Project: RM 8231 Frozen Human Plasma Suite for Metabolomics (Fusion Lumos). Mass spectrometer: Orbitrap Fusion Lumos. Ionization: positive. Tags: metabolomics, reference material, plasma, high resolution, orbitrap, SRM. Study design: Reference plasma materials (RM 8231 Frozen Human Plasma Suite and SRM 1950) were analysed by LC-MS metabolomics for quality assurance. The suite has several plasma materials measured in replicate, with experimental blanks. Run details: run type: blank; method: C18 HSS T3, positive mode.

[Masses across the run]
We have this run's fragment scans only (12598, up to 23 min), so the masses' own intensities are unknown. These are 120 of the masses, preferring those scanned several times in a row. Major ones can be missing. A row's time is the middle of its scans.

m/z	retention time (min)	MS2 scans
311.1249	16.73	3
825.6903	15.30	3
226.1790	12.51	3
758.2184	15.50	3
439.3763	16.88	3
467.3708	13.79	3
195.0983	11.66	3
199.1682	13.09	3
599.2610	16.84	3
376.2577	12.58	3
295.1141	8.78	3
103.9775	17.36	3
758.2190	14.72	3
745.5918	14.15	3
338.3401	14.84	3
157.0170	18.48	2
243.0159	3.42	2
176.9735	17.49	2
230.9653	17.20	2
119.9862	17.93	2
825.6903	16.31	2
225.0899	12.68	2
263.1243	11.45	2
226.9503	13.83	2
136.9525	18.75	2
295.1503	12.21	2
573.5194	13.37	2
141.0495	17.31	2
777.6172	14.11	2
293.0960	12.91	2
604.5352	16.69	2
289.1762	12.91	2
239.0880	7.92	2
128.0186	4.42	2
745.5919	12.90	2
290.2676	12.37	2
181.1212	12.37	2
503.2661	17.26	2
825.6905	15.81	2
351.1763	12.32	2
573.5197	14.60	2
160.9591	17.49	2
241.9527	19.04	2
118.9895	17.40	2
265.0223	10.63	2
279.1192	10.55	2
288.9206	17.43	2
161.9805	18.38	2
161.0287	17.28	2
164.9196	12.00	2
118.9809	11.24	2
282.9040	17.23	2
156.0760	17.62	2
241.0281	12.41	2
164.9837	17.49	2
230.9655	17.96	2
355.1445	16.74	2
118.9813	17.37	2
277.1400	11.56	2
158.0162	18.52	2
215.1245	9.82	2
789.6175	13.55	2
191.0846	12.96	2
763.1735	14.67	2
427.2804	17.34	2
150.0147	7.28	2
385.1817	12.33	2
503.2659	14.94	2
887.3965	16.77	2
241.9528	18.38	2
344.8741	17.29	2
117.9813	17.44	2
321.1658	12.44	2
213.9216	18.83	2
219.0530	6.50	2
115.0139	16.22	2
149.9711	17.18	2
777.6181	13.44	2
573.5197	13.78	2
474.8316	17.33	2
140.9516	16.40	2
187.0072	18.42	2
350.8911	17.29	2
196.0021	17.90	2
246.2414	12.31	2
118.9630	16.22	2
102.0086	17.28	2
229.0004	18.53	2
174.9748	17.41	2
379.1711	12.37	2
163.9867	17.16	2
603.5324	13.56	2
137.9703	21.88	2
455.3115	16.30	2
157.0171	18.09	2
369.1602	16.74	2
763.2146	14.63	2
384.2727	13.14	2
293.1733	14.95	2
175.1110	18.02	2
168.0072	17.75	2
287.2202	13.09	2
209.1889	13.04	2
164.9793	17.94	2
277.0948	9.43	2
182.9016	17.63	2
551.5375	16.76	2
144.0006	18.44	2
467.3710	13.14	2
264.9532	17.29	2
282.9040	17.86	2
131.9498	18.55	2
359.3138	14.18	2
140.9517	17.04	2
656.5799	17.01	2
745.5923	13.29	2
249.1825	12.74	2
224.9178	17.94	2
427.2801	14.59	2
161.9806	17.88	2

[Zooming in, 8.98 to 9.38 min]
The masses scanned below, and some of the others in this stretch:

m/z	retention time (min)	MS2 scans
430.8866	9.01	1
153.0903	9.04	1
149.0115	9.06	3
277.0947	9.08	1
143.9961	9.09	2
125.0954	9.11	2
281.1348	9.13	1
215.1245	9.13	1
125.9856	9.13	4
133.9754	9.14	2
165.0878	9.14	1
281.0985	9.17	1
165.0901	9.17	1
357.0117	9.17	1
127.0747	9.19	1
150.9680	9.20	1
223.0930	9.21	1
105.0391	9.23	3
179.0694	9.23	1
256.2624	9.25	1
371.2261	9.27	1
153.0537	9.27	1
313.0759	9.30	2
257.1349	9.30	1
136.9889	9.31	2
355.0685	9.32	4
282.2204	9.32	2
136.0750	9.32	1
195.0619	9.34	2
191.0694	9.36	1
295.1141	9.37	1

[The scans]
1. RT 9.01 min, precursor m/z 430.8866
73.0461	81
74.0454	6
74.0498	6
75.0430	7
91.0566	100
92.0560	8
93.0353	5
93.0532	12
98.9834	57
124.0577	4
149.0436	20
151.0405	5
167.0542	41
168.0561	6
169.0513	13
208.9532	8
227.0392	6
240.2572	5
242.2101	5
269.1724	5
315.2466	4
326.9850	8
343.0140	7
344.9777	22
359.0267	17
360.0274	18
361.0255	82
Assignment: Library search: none. Formula: undetermined. Fragments with one fitting formula: 93.0532 C3H9O3+, 75.0430 C3H7O2+.

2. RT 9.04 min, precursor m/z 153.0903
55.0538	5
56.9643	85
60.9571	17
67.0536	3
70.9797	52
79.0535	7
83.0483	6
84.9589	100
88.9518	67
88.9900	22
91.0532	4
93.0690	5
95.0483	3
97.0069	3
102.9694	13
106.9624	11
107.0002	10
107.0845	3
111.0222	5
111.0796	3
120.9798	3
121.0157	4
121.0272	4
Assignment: Likely formula C9H12O2 ([M+H]+, ion C9H13O2+). Much of the strong signal is not assigned to this ion.

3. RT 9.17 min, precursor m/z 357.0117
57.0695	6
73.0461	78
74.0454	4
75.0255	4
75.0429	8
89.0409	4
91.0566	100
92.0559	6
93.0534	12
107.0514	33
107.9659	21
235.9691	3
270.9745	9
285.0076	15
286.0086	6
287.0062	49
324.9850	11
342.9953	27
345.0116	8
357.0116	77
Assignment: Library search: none. Formula: undetermined. Mass differences fit CH4O to 324.9850. Fragments with one fitting formula: 93.0534 C3H9O3+, 75.0429 C3H7O2+, 57.0695 C4H9+.

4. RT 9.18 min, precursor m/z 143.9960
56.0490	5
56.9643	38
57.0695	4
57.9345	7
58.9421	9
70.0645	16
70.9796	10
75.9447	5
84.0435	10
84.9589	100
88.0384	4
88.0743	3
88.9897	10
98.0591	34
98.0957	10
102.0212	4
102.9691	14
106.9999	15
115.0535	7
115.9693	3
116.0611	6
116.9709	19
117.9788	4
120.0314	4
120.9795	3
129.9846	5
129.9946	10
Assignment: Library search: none. Formula: undetermined.

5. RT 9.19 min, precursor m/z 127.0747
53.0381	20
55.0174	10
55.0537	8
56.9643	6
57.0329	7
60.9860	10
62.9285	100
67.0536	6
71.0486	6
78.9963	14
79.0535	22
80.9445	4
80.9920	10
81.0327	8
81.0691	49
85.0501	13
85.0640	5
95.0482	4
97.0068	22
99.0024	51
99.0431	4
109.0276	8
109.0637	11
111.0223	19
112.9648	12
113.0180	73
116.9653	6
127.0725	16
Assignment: Likely formula C7H10O2 ([M+H]+, ion C7H11O2+). Much of the strong signal is not assigned to this ion.

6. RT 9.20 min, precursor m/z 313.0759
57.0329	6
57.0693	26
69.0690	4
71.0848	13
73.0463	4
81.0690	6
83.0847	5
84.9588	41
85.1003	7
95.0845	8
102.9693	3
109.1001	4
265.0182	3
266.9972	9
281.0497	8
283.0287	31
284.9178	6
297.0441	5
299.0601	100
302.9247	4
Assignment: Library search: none. Formula: undetermined. Fragments with one fitting formula: 95.0845 C7H11+, 85.1003 C6H13+, 81.0690 C6H9+, 71.0848 C5H11+, 57.0693 C4H9+, 57.0329 C3H5O+.

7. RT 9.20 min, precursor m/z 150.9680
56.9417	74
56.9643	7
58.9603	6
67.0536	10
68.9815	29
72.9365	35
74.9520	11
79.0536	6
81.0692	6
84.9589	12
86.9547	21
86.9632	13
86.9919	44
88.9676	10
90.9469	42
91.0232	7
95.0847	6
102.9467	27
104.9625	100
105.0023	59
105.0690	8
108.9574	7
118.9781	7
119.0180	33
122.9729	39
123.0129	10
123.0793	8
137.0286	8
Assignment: Probably not a sample metabolite as such: iron adduct ion, FeC2H7O4+.

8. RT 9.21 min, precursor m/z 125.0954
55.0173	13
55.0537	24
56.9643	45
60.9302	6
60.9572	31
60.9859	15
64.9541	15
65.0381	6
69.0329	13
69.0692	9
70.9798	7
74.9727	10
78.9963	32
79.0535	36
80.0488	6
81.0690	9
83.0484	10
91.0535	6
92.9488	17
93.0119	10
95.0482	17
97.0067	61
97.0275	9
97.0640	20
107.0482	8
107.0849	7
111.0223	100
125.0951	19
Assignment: Likely formula C8H12O ([M+H]+, ion C8H13O+). Much of the strong signal is not assigned to this ion.

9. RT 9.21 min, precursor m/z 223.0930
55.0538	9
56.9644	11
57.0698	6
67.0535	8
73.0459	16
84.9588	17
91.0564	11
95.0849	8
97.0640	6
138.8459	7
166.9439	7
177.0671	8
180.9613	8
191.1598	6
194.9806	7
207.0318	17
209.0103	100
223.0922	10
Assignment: Likely formula C10H16O4 ([M+Na]+, ion C10H16NaO4+). Much of the strong signal is not assigned to this ion.

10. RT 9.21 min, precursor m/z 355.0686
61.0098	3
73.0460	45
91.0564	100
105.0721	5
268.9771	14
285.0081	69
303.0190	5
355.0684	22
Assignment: Reads as siloxane background ion.

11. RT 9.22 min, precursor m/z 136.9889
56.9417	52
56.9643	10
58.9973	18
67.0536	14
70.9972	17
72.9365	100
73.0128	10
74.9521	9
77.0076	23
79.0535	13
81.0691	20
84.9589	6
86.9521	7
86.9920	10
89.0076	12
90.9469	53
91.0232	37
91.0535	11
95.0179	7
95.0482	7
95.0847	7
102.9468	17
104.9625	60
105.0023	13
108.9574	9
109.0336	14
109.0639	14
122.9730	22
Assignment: Probably not a sample metabolite as such: iron adduct ion, FeC2H9O3+.

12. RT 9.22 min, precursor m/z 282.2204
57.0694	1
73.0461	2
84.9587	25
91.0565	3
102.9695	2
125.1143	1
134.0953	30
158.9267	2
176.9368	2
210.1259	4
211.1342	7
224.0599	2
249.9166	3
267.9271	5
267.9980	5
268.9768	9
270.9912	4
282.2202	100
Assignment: Ion formula C20H28N+; adduct and structure open.

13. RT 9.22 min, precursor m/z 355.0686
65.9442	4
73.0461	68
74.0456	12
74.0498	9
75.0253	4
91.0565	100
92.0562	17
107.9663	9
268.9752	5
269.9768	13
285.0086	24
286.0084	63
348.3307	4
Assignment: Reads as metal adduct ion. This scan alone may not settle the call.

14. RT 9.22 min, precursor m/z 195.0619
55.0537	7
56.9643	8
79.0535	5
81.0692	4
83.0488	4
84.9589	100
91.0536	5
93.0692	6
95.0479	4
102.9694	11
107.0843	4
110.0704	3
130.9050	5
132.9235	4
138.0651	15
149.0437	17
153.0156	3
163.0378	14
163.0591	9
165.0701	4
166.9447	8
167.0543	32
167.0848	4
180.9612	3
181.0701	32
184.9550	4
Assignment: Ion formula probably C8H12NaO4+. This ion alone may not settle the call. Much of the strong signal is not assigned to this ion.

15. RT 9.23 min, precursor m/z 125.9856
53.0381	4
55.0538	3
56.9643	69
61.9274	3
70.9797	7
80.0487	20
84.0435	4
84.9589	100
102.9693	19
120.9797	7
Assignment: Probably not a sample metabolite as such: calcium adduct ion, CaC3H4NO2+.

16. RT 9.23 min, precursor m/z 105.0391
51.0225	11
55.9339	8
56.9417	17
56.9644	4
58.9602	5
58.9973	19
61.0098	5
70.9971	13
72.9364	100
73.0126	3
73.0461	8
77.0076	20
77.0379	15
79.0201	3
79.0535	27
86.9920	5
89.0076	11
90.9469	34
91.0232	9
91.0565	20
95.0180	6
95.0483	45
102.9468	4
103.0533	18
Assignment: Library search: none. Formula: undetermined. Mass differences fit C2H4 to 77.0076, C2H6O to 58.9973.

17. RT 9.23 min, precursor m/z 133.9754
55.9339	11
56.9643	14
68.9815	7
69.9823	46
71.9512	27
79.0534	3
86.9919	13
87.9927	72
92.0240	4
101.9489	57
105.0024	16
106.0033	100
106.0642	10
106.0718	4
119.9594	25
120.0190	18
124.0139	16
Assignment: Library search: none. Formula: undetermined. Mass differences fit CH4O to 101.9489.

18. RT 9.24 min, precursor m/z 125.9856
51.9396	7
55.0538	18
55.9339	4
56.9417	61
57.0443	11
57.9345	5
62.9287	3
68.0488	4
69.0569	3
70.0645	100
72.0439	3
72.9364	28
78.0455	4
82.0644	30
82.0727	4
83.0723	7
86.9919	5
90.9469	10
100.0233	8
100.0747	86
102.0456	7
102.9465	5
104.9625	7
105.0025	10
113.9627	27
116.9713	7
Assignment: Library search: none. Formula: undetermined.

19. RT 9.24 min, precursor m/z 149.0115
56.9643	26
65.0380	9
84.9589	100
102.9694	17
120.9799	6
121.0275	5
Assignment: Probably not a sample metabolite as such: calcium adduct ion, CaC3H9O4+. This scan alone may not settle the call.

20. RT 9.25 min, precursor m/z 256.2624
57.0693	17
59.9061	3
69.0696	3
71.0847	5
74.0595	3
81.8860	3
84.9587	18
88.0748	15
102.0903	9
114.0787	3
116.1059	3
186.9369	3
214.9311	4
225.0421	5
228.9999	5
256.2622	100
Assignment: Ion formula C16H34NO+; adduct and structure open. Class: Fatty Acyls.
Fragment ions: 57.0693 C4H9+; 69.0696 C5H9+; 71.0847 C5H11+; 74.0595 C3H8NO+; 88.0748 C4H10NO+; 102.0903 C5H12NO+; 116.1059 C6H14NO+; 256.2622 C16H34NO+ precursor

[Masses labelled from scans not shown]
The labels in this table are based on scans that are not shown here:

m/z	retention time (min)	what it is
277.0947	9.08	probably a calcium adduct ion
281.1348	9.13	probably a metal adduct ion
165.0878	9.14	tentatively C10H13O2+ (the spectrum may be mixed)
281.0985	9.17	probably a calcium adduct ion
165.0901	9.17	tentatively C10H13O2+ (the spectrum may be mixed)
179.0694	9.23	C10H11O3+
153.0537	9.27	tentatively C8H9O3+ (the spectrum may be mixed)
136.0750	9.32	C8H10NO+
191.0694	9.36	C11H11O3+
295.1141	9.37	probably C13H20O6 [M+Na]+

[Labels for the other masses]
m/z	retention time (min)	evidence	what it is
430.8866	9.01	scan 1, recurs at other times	unknown (perhaps background, or a peak's tail)
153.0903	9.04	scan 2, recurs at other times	probably C9H12O2 [M+H]+ (the spectrum may be mixed) (perhaps background, or a peak's tail)
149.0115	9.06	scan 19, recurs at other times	probably a calcium adduct ion (perhaps background, or a peak's tail)
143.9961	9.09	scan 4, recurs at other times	unknown (perhaps background, or a peak's tail)
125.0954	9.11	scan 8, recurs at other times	probably C8H12O [M+H]+ (the spectrum may be mixed) (perhaps background, or a peak's tail)
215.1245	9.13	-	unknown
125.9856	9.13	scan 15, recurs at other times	probably a calcium adduct ion (perhaps background, or a peak's tail)
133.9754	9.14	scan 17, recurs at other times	unknown (perhaps background, or a peak's tail)
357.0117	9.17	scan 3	unknown
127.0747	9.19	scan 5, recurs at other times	probably C7H10O2 [M+H]+ (the spectrum may be mixed) (perhaps background, or a peak's tail)
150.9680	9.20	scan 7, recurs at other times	probably an iron adduct ion (perhaps background, or a peak's tail)
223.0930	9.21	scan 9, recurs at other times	probably C10H16O4 [M+Na]+ (the spectrum may be mixed) (perhaps background, or a peak's tail)
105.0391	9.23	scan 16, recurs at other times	unknown (perhaps background, or a peak's tail)
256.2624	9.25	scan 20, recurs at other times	C16H34NO+ (perhaps background, or a peak's tail)
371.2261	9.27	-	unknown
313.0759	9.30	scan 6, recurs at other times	unknown (perhaps background, or a peak's tail)
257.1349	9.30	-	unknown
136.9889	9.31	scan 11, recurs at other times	probably an iron adduct ion (perhaps background, or a peak's tail)
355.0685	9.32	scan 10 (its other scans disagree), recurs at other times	probably a siloxane background ion (perhaps background, or a peak's tail)
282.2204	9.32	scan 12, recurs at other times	probably C20H28N+ (perhaps background, or a peak's tail)
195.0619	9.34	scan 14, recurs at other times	tentatively C8H12NaO4+ (the spectrum may be mixed) (perhaps background, or a peak's tail)